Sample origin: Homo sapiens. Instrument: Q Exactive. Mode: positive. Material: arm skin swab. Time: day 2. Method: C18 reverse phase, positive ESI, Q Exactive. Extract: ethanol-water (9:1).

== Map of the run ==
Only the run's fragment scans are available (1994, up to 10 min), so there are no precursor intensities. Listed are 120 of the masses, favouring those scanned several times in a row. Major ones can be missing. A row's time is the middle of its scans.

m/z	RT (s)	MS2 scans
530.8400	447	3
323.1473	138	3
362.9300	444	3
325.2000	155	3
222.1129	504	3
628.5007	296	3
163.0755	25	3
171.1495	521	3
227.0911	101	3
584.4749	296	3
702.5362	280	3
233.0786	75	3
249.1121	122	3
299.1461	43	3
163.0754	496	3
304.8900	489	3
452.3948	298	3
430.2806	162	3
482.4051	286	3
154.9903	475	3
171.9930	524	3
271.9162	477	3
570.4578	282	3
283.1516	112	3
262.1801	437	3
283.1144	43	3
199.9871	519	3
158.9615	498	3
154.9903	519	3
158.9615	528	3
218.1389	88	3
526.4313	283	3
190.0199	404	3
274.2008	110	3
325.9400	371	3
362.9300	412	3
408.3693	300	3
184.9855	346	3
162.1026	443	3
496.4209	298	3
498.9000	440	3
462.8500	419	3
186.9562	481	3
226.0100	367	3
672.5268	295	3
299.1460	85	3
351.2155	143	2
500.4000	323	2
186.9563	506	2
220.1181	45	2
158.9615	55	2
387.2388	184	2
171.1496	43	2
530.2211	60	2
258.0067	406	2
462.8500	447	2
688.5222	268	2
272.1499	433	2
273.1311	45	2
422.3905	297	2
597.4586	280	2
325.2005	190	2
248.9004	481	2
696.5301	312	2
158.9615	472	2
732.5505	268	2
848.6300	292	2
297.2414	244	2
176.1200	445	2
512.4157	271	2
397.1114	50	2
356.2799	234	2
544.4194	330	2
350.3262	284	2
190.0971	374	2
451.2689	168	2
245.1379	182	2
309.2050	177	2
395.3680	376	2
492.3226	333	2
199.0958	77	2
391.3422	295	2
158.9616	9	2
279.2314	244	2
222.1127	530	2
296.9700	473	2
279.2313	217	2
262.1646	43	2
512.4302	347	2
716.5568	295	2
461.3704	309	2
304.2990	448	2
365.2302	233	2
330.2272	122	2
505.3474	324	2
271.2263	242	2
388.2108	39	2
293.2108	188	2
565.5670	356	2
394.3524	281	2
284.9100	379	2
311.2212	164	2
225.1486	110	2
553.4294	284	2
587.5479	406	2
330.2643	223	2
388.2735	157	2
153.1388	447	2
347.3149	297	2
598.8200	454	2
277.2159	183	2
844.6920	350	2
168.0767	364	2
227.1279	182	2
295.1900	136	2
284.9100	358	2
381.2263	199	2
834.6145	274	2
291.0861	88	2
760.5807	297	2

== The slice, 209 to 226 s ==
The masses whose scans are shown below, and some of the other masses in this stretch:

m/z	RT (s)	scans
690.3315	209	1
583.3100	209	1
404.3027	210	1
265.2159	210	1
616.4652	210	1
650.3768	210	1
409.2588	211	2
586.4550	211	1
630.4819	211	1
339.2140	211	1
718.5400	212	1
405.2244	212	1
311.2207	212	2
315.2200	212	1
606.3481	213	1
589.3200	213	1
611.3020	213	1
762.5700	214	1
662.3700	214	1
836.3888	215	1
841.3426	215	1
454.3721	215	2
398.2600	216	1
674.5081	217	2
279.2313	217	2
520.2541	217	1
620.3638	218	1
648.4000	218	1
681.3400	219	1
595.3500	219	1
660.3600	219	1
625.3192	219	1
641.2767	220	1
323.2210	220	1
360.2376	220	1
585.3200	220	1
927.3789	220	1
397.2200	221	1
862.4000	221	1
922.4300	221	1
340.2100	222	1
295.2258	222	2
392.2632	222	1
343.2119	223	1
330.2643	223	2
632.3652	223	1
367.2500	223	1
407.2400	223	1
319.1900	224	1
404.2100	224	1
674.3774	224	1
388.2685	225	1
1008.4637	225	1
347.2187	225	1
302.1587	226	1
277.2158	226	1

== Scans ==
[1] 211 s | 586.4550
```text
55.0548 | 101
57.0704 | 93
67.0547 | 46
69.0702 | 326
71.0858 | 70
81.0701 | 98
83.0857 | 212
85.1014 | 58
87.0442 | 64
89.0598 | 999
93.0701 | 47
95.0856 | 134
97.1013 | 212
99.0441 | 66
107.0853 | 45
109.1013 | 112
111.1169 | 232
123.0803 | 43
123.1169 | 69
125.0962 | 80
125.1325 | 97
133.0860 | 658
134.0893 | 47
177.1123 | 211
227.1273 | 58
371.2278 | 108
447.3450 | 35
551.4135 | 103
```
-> Likely formula C29H60O10 ([M+NH4]+, ion C29H64NO10+).
Candidates for C29H60O10 [M+NH4]+, with the chance of each:
- CCCCCCCCCCCC(O)COCCOCCOCCOCCOCCOCCOCCOCCO (in silico) (0.11)
- CCCCCCCCCCCOCCOCCOCCOCCOCCOCCOCCOCCOCCO (0.05)
- other (0.84)
Fragment ions:
- 551.4135 C29H59O9+
- 371.2278 C16H35O9+
- 227.1273 C12H19O4+
- 177.1123 C8H17O4+
- 133.0860 C6H13O3+
- 125.1325 C9H17+
- 125.0962 C8H13O+
- 123.1169 C9H15+
- 123.0803 C8H11O+
- 111.1169 C8H15+
- 109.1013 C8H13+
- 107.0853 C8H11+
- 99.0441 C5H7O2+
- 97.1013 C7H13+
- 95.0856 C7H11+
- 93.0701 C7H9+
- 89.0598 C4H9O2+
- 87.0442 C4H7O2+
- 85.1014 C6H13+
- 83.0857 C6H11+
- 81.0701 C6H9+
- 71.0858 C5H11+
- 69.0702 C5H9+
- 67.0547 C5H7+
- 57.0704 C4H9+
- 55.0548 C4H7+

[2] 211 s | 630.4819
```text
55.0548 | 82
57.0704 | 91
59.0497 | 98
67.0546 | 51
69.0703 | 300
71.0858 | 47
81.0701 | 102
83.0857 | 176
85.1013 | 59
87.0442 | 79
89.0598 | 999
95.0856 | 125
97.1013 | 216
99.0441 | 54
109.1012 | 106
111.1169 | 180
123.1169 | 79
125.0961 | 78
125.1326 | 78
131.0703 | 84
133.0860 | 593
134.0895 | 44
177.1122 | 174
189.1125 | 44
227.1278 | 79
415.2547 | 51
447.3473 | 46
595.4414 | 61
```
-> Likely formula C31H64O11 ([M+NH4]+, ion C31H68NO11+).
Candidates for C31H64O11 [M+NH4]+, with the chance of each:
- CCCCCCCCCCCC(O)COCCOCCOCCOCCOCCOCCOCCOCCOCCO (in silico) (0.07)
- CCCCCCCCCCCOCCOCCOCCOCCOCCOCCOCCOCCOCCOCCO (0.03)
- other (0.90)
Fragment ions:
- 595.4414 C31H63O10+
- 415.2547 C18H39O10+
- 227.1278 C12H19O4+
- 189.1125 C9H17O4+
- 177.1122 C8H17O4+
- 133.0860 C6H13O3+
- 131.0703 C6H11O3+
- 125.1326 C9H17+
- 125.0961 C8H13O+
- 123.1169 C9H15+
- 111.1169 C8H15+
- 109.1012 C8H13+
- 99.0441 C5H7O2+
- 97.1013 C7H13+
- 95.0856 C7H11+
- 89.0598 C4H9O2+
- 87.0442 C4H7O2+
- 85.1013 C6H13+
- 83.0857 C6H11+
- 81.0701 C6H9+
- 71.0858 C5H11+
- 69.0703 C5H9+
- 67.0546 C5H7+
- 59.0497 C3H7O+
- 57.0704 C4H9+
- 55.0548 C4H7+

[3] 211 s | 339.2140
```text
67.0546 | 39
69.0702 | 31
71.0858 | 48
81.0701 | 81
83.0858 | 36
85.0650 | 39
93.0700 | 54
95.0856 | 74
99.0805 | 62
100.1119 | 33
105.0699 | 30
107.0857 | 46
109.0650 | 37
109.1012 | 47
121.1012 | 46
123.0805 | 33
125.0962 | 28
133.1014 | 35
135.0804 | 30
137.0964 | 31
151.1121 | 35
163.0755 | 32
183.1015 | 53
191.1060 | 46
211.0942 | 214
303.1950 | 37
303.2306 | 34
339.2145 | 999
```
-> Likely formula C19H30O5 ([M+H]+, ion C19H31O5+). A better scan would help confirm this.
Candidates for C19H30O5 [M+H]+, with the chance of each:
- idebenone, COC1=C(OC)C(=O)C(CCCCCCCCCCO)=C(C)C1=O (0.22)
- other (0.78)
Fragment ions:
- 339.2145 precursor
- 303.1950 C19H27O3+
- 191.1060 C12H15O2+
- 183.1015 C10H15O3+
- 163.0755 C10H11O2+
- 151.1121 C10H15O+
- 137.0964 C9H13O+
- 135.0804 C9H11O+
- 133.1014 C10H13+
- 125.0962 C8H13O+
- 123.0805 C8H11O+
- 121.1012 C9H13+
- 109.1012 C8H13+
- 109.0650 C7H9O+
- 107.0857 C8H11+
- 105.0699 C8H9+
- 99.0805 C6H11O+
- 95.0856 C7H11+
- 93.0700 C7H9+
- 85.0650 C5H9O+
- 83.0858 C6H11+
- 81.0701 C6H9+
- 71.0858 C5H11+
- 69.0702 C5H9+
- 67.0546 C5H7+

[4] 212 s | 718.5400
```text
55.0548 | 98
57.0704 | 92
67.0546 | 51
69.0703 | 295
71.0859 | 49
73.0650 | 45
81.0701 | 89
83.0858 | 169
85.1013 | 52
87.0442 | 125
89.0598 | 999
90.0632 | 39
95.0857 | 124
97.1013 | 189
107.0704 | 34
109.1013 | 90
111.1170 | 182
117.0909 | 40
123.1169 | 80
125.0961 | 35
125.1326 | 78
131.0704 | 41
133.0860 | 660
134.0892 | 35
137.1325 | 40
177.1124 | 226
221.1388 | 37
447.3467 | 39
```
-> Tentative formulas, best first: C39H77NO8P+ 0.50. Top candidate: [M+H]+ of C39H76NO8P. Assuming C39H77NO8P+: peaks explained: 131.0704 C6H11O3+, 125.1326 C9H17+, 123.1169 C9H15+, 117.0909 C6H13O2+, 111.1170 C8H15+, 109.1013 C8H13+, 97.1013 C7H13+, 95.0857 C7H11+, 87.0442 C4H7O2+, 85.1013 C6H13+, 83.0858 C6H11+, 81.0701 C6H9+, 73.0650 C4H9O+, 71.0859 C5H11+, 69.0703 C5H9+, 67.0546 C5H7+, 57.0704 C4H9+, 55.0548 C4H7+. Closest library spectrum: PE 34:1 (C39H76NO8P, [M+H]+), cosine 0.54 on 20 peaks; too weak to name it.

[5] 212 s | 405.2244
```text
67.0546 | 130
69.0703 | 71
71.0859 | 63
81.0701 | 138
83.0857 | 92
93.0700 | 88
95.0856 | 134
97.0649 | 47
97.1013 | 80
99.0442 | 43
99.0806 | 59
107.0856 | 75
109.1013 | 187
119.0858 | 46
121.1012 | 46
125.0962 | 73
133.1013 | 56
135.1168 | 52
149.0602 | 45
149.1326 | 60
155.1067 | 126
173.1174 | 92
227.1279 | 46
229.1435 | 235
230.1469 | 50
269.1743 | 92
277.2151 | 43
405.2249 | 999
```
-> Best ion formula, uncertain: C21H34NaO6+. This ion alone may not settle the call.
Fragment ions:
- 405.2249 precursor
- 269.1743 C15H25O4+
- 229.1435 C12H21O4+
- 227.1279 C12H19O4+
- 173.1174 C9H17O3+
- 155.1067 C9H15O2+
- 149.1326 C11H17+
- 149.0602 C9H9O2+
- 135.1168 C10H15+
- 133.1013 C10H13+
- 125.0962 C8H13O+
- 121.1012 C9H13+
- 119.0858 C9H11+
- 109.1013 C8H13+
- 107.0856 C8H11+
- 99.0806 C6H11O+
- 99.0442 C5H7O2+
- 97.1013 C7H13+
- 97.0649 C6H9O+
- 95.0856 C7H11+
- 93.0700 C7H9+
- 83.0857 C6H11+
- 81.0701 C6H9+
- 71.0859 C5H11+
- 69.0703 C5H9+
- 67.0546 C5H7+

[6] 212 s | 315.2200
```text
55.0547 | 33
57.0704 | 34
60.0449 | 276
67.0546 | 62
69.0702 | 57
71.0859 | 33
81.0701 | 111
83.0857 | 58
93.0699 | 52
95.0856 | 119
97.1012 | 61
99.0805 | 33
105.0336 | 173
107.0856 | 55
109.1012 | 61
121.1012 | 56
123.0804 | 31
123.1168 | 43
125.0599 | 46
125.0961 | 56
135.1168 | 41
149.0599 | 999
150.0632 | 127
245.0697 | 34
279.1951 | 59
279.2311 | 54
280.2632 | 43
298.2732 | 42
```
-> By mass alone: 121.1012 C9H13+, 109.1012 C8H13+, 107.0856 C8H11+, 97.1012 C7H13+, 95.0856 C7H11+, 93.0699 C7H9+, 83.0857 C6H11+, 81.0701 C6H9+, 69.0702 C5H9+, 67.0546 C5H7+, 60.0449 C2H6NO+. No confident formula. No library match.

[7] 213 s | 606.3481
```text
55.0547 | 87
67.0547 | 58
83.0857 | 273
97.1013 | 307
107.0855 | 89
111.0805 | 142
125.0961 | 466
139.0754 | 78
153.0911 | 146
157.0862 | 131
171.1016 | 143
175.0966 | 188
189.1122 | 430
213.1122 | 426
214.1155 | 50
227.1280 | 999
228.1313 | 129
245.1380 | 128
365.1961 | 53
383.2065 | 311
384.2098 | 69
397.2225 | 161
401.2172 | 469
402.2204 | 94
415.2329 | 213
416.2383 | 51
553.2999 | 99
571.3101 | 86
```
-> Best ion formula, uncertain: C29H52NO12+.
Fragment ions:
- 571.3101 C29H47O11+
- 553.2999 C29H45O10+
- 415.2329 C21H35O8+
- 401.2172 C20H33O8+
- 397.2225 C21H33O7+
- 383.2065 C20H31O7+
- 245.1380 C12H21O5+
- 227.1280 C12H19O4+
- 213.1122 C11H17O4+
- 189.1122 C9H17O4+
- 175.0966 C8H15O4+
- 171.1016 C9H15O3+
- 157.0862 C8H13O3+
- 153.0911 C9H13O2+
- 139.0754 C8H11O2+
- 125.0961 C8H13O+
- 111.0805 C7H11O+
- 107.0855 C8H11+
- 97.1013 C7H13+
- 83.0857 C6H11+
- 67.0547 C5H7+
- 55.0547 C4H7+

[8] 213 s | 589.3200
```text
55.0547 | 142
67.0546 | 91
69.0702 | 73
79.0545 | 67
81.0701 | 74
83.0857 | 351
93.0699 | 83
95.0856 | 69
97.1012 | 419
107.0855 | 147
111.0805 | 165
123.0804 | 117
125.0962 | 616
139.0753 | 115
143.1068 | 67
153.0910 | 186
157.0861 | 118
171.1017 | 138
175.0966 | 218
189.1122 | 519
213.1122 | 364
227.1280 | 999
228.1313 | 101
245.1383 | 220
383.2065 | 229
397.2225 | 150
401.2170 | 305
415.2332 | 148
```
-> Best ion formula, uncertain: C29H49O12+.
Fragment ions:
- 415.2332 C21H35O8+
- 401.2170 C20H33O8+
- 397.2225 C21H33O7+
- 383.2065 C20H31O7+
- 245.1383 C12H21O5+
- 227.1280 C12H19O4+
- 213.1122 C11H17O4+
- 189.1122 C9H17O4+
- 175.0966 C8H15O4+
- 171.1017 C9H15O3+
- 157.0861 C8H13O3+
- 153.0910 C9H13O2+
- 143.1068 C8H15O2+
- 139.0753 C8H11O2+
- 125.0962 C8H13O+
- 123.0804 C8H11O+
- 111.0805 C7H11O+
- 107.0855 C8H11+
- 97.1012 C7H13+
- 95.0856 C7H11+
- 93.0699 C7H9+
- 83.0857 C6H11+
- 81.0701 C6H9+
- 79.0545 C6H7+
- 69.0702 C5H9+
- 67.0546 C5H7+
- 55.0547 C4H7+

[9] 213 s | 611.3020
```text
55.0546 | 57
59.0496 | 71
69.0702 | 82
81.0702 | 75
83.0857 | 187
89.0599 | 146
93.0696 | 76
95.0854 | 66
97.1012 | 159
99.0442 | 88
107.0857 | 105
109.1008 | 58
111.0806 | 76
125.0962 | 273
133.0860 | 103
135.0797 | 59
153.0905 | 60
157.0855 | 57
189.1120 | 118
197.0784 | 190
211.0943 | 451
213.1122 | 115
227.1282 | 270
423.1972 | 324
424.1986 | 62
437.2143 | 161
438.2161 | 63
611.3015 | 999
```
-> Best ion formula, uncertain: C29H48NaO12+.
Fragment ions:
- 611.3015 precursor
- 437.2143 C21H34NaO8+
- 423.1972 C20H32NaO8+
- 227.1282 C12H19O4+
- 213.1122 C11H17O4+
- 211.0943 C9H16NaO4+
- 197.0784 C8H14NaO4+
- 189.1120 C9H17O4+
- 157.0855 C8H13O3+
- 153.0905 C9H13O2+
- 135.0797 C9H11O+
- 133.0860 C6H13O3+
- 125.0962 C8H13O+
- 111.0806 C7H11O+
- 109.1008 C8H13+
- 107.0857 C8H11+
- 99.0442 C5H7O2+
- 97.1012 C7H13+
- 95.0854 C7H11+
- 93.0696 C7H9+
- 89.0599 C4H9O2+
- 83.0857 C6H11+
- 81.0702 C6H9+
- 69.0702 C5H9+
- 59.0496 C3H7O+
- 55.0546 C4H7+

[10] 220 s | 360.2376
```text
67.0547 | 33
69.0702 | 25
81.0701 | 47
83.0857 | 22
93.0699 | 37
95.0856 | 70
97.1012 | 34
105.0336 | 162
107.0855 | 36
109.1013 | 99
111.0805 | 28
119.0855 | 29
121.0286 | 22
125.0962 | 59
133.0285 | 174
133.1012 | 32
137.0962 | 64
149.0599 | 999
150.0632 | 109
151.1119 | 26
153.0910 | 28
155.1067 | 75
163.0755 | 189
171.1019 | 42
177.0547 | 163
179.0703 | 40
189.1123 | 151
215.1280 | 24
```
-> Likely formula C18H30O6 ([M+NH4]+, ion C18H34NO6+). A better scan would help confirm this.
Fragment ions:
- 189.1123 C9H17O4+
- 179.0703 C10H11O3+
- 177.0547 C10H9O3+
- 171.1019 C9H15O3+
- 163.0755 C10H11O2+
- 155.1067 C9H15O2+
- 149.0599 C9H9O2+
- 137.0962 C9H13O+
- 133.0285 C8H5O2+
- 125.0962 C8H13O+
- 109.1013 C8H13+
- 105.0336 C7H5O+
- 95.0856 C7H11+
- 81.0701 C6H9+

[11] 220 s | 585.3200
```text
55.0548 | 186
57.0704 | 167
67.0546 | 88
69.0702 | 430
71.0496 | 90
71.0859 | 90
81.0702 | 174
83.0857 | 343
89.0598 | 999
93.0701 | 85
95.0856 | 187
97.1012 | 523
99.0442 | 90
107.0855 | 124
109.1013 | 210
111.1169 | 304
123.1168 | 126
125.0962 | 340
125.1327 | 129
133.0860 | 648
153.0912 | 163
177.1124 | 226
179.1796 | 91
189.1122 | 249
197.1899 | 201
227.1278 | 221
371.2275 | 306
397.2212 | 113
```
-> Best ion formula, uncertain: C26H45N6O9+. This spectrum alone may not be enough to confirm it.
Fragment ions:
- 197.1899 C13H25O+
- 189.1122 C9H17O4+
- 179.1796 C13H23+
- 177.1124 C8H17O4+
- 153.0912 C9H13O2+
- 133.0860 C6H13O3+
- 125.1327 C9H17+
- 125.0962 C8H13O+
- 123.1168 C9H15+
- 111.1169 C8H15+
- 109.1013 C8H13+
- 107.0855 C8H11+
- 99.0442 C5H7O2+
- 97.1012 C7H13+
- 95.0856 C7H11+
- 93.0701 C7H9+
- 89.0598 C4H9O2+
- 83.0857 C6H11+
- 81.0702 C6H9+
- 71.0859 C5H11+
- 71.0496 C4H7O+
- 69.0702 C5H9+
- 67.0546 C5H7+
- 57.0704 C4H9+
- 55.0548 C4H7+

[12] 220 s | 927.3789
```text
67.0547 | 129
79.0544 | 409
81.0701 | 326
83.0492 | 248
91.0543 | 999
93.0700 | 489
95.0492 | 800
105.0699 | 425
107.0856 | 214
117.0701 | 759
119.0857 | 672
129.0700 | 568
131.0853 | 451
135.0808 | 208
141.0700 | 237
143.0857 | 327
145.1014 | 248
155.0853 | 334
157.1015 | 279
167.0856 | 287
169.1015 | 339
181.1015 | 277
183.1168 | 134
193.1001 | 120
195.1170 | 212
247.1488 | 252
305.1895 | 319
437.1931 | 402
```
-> By mass alone: 169.1015 C13H13+, 157.1015 C12H13+, 155.0853 C12H11+, 145.1014 C11H13+, 143.0857 C11H11+, 141.0700 C11H9+, 135.0808 C9H11O+, 131.0853 C10H11+, 129.0700 C10H9+, 119.0857 C9H11+, 117.0701 C9H9+, 107.0856 C8H11+, 105.0699 C8H9+, 93.0700 C7H9+, 91.0543 C7H7+, 81.0701 C6H9+, 79.0544 C6H7+, 67.0547 C5H7+. No confident formula. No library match.

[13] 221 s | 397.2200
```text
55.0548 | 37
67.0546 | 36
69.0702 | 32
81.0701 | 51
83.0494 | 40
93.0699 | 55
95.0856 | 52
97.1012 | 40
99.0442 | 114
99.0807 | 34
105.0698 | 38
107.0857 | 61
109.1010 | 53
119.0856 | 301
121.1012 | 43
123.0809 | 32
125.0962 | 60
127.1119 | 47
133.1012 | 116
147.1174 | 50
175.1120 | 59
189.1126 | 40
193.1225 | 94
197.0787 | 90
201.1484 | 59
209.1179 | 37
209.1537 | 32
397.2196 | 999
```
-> Best ion formula, uncertain: C19H34NaO7+.
Fragment ions:
- 397.2196 precursor
- 209.1537 C13H21O2+
- 209.1179 C12H17O3+
- 201.1484 C11H21O3+
- 197.0787 C8H14NaO4+
- 193.1225 C12H17O2+
- 189.1126 C9H17O4+
- 175.1120 C12H15O+
- 147.1174 C11H15+
- 133.1012 C10H13+
- 127.1119 C8H15O+
- 125.0962 C8H13O+
- 123.0809 C8H11O+
- 121.1012 C9H13+
- 119.0856 C9H11+
- 109.1010 C8H13+
- 107.0857 C8H11+
- 105.0698 C8H9+
- 99.0807 C6H11O+
- 99.0442 C5H7O2+
- 97.1012 C7H13+
- 95.0856 C7H11+
- 93.0699 C7H9+
- 83.0494 C5H7O+
- 81.0701 C6H9+
- 69.0702 C5H9+
- 67.0546 C5H7+
- 55.0548 C4H7+

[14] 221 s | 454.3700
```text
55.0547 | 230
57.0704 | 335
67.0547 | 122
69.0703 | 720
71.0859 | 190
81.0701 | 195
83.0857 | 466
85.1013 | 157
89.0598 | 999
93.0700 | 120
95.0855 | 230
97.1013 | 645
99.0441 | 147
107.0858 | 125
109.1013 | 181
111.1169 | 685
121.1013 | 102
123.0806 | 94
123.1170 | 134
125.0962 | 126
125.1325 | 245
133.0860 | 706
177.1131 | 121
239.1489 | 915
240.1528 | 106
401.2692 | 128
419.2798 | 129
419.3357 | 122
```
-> By mass alone: 125.1325 C9H17+, 123.1170 C9H15+, 121.1013 C9H13+, 111.1169 C8H15+, 109.1013 C8H13+, 107.0858 C8H11+, 97.1013 C7H13+, 95.0855 C7H11+, 93.0700 C7H9+, 89.0598 C4H9O2+, 85.1013 C6H13+, 83.0857 C6H11+, 81.0701 C6H9+, 71.0859 C5H11+, 69.0703 C5H9+, 67.0547 C5H7+, 57.0704 C4H9+, 55.0547 C4H7+. No confident formula. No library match.

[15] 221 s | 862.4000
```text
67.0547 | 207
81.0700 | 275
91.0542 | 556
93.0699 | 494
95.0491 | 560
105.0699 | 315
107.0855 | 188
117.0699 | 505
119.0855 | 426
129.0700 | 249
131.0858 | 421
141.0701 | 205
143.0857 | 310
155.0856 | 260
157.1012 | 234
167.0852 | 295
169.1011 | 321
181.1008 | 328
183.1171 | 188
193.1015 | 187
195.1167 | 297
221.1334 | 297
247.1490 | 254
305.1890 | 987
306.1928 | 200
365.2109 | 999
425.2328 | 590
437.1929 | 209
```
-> By mass alone: 169.1011 C13H13+, 157.1012 C12H13+, 155.0856 C12H11+, 143.0857 C11H11+, 141.0701 C11H9+, 131.0858 C10H11+, 129.0700 C10H9+, 119.0855 C9H11+, 117.0699 C9H9+, 107.0855 C8H11+, 105.0699 C8H9+, 93.0699 C7H9+, 91.0542 C7H7+, 81.0700 C6H9+, 67.0547 C5H7+. No confident formula. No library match.

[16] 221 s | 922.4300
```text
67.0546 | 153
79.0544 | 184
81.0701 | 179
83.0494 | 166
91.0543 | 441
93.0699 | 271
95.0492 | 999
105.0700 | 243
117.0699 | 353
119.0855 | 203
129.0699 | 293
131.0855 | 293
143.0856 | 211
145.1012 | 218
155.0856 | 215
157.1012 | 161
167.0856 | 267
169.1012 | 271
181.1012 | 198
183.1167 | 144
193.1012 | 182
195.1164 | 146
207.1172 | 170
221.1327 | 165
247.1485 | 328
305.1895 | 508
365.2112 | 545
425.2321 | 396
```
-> By mass alone: 169.1012 C13H13+, 157.1012 C12H13+, 155.0856 C12H11+, 145.1012 C11H13+, 143.0856 C11H11+, 131.0855 C10H11+, 129.0699 C10H9+, 119.0855 C9H11+, 117.0699 C9H9+, 105.0700 C8H9+, 93.0699 C7H9+, 91.0543 C7H7+, 81.0701 C6H9+, 79.0544 C6H7+, 67.0546 C5H7+. No confident formula. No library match.

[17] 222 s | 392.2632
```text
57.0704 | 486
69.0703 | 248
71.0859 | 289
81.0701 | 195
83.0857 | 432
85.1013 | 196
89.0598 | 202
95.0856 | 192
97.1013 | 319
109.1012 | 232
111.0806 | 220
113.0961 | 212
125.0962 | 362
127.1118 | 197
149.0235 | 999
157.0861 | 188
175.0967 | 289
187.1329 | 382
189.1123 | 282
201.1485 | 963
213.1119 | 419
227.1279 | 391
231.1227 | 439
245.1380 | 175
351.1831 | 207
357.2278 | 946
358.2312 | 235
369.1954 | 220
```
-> Best ion formula, uncertain: C19H38NO7+.
Fragment ions:
- 357.2278 C19H33O6+
- 245.1380 C12H21O5+
- 231.1227 C11H19O5+
- 213.1119 C11H17O4+
- 201.1485 C11H21O3+
- 189.1123 C9H17O4+
- 187.1329 C10H19O3+
- 175.0967 C8H15O4+
- 157.0861 C8H13O3+
- 149.0235 C8H5O3+
- 127.1118 C8H15O+
- 125.0962 C8H13O+
- 113.0961 C7H13O+
- 111.0806 C7H11O+
- 109.1012 C8H13+
- 97.1013 C7H13+
- 95.0856 C7H11+
- 89.0598 C4H9O2+
- 85.1013 C6H13+
- 83.0857 C6H11+
- 81.0701 C6H9+
- 71.0859 C5H11+
- 69.0703 C5H9+
- 57.0704 C4H9+

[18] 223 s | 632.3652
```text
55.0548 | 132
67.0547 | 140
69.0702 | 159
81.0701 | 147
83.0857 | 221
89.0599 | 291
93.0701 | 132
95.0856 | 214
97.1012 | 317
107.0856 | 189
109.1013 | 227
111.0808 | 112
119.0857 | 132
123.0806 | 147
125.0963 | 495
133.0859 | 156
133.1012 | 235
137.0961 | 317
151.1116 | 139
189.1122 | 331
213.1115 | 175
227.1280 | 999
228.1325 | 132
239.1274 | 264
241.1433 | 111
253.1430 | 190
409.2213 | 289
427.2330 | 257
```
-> Best ion formula, uncertain: C31H54NO12+.
Fragment ions:
- 427.2330 C22H35O8+
- 409.2213 C22H33O7+
- 253.1430 C14H21O4+
- 241.1433 C13H21O4+
- 239.1274 C13H19O4+
- 227.1280 C12H19O4+
- 213.1115 C11H17O4+
- 189.1122 C9H17O4+
- 151.1116 C10H15O+
- 137.0961 C9H13O+
- 133.1012 C10H13+
- 133.0859 C6H13O3+
- 125.0963 C8H13O+
- 123.0806 C8H11O+
- 119.0857 C9H11+
- 111.0808 C7H11O+
- 109.1013 C8H13+
- 107.0856 C8H11+
- 97.1012 C7H13+
- 95.0856 C7H11+
- 93.0701 C7H9+
- 89.0599 C4H9O2+
- 83.0857 C6H11+
- 81.0701 C6H9+
- 69.0702 C5H9+
- 67.0547 C5H7+
- 55.0548 C4H7+

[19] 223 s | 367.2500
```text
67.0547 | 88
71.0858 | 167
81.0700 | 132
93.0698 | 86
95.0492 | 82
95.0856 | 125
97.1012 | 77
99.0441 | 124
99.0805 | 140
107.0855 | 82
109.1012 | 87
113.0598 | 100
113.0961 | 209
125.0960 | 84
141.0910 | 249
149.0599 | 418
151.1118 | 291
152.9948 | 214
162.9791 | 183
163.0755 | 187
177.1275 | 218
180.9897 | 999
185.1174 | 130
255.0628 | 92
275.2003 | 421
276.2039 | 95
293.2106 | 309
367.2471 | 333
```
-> Likely formula C21H34O5 ([M+H]+, ion C21H35O5+). A better scan would help confirm this.
Fragment ions:
- 367.2471 precursor
- 293.2106 C18H29O3+
- 275.2003 C18H27O2+
- 185.1174 C10H17O3+
- 177.1275 C12H17O+
- 163.0755 C10H11O2+
- 151.1118 C10H15O+
- 149.0599 C9H9O2+
- 141.0910 C8H13O2+
- 125.0960 C8H13O+
- 113.0961 C7H13O+
- 113.0598 C6H9O2+
- 109.1012 C8H13+
- 107.0855 C8H11+
- 99.0805 C6H11O+
- 99.0441 C5H7O2+
- 97.1012 C7H13+
- 95.0856 C7H11+
- 95.0492 C6H7O+
- 93.0698 C7H9+
- 81.0700 C6H9+
- 71.0858 C5H11+
- 67.0547 C5H7+

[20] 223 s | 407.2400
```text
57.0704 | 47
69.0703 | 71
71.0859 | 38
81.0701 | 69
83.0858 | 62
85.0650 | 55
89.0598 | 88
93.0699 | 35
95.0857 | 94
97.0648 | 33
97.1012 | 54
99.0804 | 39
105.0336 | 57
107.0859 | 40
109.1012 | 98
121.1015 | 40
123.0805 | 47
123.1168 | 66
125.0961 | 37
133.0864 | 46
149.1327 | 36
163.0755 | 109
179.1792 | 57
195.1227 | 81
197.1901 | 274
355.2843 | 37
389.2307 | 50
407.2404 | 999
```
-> Best ion formula, uncertain: C21H36NaO6+.
Fragment ions:
- 407.2404 precursor
- 389.2307 C21H34NaO5+
- 197.1901 C13H25O+
- 195.1227 C8H19O5+
- 179.1792 C13H23+
- 163.0755 C10H11O2+
- 149.1327 C11H17+
- 125.0961 C8H13O+
- 123.1168 C9H15+
- 123.0805 C8H11O+
- 121.1015 C9H13+
- 109.1012 C8H13+
- 107.0859 C8H11+
- 105.0336 C7H5O+
- 99.0804 C6H11O+
- 97.1012 C7H13+
- 97.0648 C6H9O+
- 95.0857 C7H11+
- 93.0699 C7H9+
- 85.0650 C5H9O+
- 83.0858 C6H11+
- 81.0701 C6H9+
- 71.0859 C5H11+
- 69.0703 C5H9+
- 57.0704 C4H9+

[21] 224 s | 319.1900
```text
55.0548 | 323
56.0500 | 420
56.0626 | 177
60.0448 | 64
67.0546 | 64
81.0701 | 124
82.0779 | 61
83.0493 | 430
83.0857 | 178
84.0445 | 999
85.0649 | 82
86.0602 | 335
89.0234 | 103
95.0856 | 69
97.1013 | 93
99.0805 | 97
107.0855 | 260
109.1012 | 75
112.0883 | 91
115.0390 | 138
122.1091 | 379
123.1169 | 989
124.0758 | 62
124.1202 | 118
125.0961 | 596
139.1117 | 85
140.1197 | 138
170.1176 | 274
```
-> Best ion formula, uncertain: C19H27O4+. A better scan would help confirm this.
Fragment ions:
- 139.1117 C9H15O+
- 125.0961 C8H13O+
- 123.1169 C9H15+
- 115.0390 C5H7O3+
- 109.1012 C8H13+
- 107.0855 C8H11+
- 99.0805 C6H11O+
- 97.1013 C7H13+
- 95.0856 C7H11+
- 89.0234 C3H5O3+
- 85.0649 C5H9O+
- 83.0857 C6H11+
- 83.0493 C5H7O+
- 81.0701 C6H9+
- 67.0546 C5H7+
- 55.0548 C4H7+

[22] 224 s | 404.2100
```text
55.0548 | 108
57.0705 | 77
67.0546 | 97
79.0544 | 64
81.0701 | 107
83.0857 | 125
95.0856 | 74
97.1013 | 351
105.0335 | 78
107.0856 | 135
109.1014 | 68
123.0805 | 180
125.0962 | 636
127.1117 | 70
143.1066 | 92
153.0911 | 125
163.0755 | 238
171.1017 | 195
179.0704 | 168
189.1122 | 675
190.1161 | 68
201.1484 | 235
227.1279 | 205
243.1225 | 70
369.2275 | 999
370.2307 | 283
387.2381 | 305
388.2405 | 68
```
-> By mass alone: 109.1014 C8H13+, 107.0856 C8H11+, 97.1013 C7H13+, 95.0856 C7H11+, 83.0857 C6H11+, 81.0701 C6H9+, 79.0544 C6H7+, 67.0546 C5H7+, 57.0705 C4H9+, 55.0548 C4H7+. No confident formula. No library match.

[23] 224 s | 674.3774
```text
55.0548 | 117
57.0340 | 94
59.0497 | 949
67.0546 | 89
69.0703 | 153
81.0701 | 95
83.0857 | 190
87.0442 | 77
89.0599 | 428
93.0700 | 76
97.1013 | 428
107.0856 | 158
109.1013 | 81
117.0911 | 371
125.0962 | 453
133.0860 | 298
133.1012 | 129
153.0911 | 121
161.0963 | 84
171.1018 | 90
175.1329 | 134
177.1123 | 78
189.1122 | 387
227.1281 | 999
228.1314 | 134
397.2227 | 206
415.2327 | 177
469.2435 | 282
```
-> By mass alone: 133.1012 C10H13+, 109.1013 C8H13+, 107.0856 C8H11+, 97.1013 C7H13+, 93.0700 C7H9+, 89.0599 C4H9O2+, 87.0442 C4H7O2+, 83.0857 C6H11+, 81.0701 C6H9+, 69.0703 C5H9+, 67.0546 C5H7+, 59.0497 C3H7O+, 57.0340 C3H5O+, 55.0548 C4H7+. No confident formula. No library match.

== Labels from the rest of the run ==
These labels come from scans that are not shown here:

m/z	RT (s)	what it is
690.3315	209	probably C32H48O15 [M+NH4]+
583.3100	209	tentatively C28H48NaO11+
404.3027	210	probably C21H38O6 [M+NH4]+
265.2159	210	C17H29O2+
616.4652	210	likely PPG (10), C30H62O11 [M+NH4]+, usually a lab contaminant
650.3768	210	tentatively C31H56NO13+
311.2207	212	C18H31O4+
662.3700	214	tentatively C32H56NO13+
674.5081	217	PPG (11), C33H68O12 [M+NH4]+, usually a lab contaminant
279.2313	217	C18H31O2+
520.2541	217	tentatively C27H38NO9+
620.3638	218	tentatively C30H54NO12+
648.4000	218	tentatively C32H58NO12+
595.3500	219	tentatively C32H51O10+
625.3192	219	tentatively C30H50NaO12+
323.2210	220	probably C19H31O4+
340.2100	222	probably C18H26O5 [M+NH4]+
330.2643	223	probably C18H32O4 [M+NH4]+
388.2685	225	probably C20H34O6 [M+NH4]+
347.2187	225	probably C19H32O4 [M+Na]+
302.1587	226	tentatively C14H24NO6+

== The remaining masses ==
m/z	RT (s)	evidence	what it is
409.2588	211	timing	probably [M+Na]+ of the molecule that gives 404.3027 (C21H38O6)
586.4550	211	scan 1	probably C29H60O10 [M+NH4]+, in a PEG-type series, so probably a contaminant
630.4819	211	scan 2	probably C31H64O11 [M+NH4]+, in a PEG-type series, so probably a contaminant
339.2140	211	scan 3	probably C19H30O5 [M+H]+
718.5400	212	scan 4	unknown
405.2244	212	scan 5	tentatively C21H34NaO6+
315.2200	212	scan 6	unknown
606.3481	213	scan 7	tentatively C29H52NO12+
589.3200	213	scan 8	tentatively C29H49O12+
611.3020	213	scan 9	tentatively C29H48NaO12+
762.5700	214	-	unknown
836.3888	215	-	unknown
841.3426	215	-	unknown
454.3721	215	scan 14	unknown
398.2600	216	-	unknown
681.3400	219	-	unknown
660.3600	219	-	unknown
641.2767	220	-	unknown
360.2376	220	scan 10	probably C18H30O6 [M+NH4]+
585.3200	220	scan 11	tentatively C26H45N6O9+
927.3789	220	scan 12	unknown
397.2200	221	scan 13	tentatively C19H34NaO7+
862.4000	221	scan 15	unknown
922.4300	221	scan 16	unknown
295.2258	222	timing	probably [M+H-H2O]+ of the molecule that gives 330.2643 (C18H32O4)
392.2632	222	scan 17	tentatively C19H38NO7+
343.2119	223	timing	probably [M+H]+ of the molecule that gives 360.2376 (C18H30O6)
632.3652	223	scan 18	tentatively C31H54NO12+
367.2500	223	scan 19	probably C21H34O5 [M+H]+
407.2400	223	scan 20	tentatively C21H36NaO6+
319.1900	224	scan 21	tentatively C19H27O4+
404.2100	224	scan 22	unknown
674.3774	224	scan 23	unknown
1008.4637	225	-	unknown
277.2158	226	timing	probably [M+H-2H2O]+ of the molecule that gives 330.2643 (C18H32O4)

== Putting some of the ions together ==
- At 210 s, 2 masses probably come from one molecule, C21H38O6: 404.3027 [M+NH4]+ and 409.2588 [M+Na]+.
- At 220 s, 2 masses probably come from one molecule, C18H30O6: 360.2376 [M+NH4]+ and 343.2119 [M+H]+.
- At 223 s, 3 masses probably come from one molecule, C18H32O4: 330.2643 [M+NH4]+, 295.2258 [M+H-H2O]+ and 277.2158 [M+H-2H2O]+.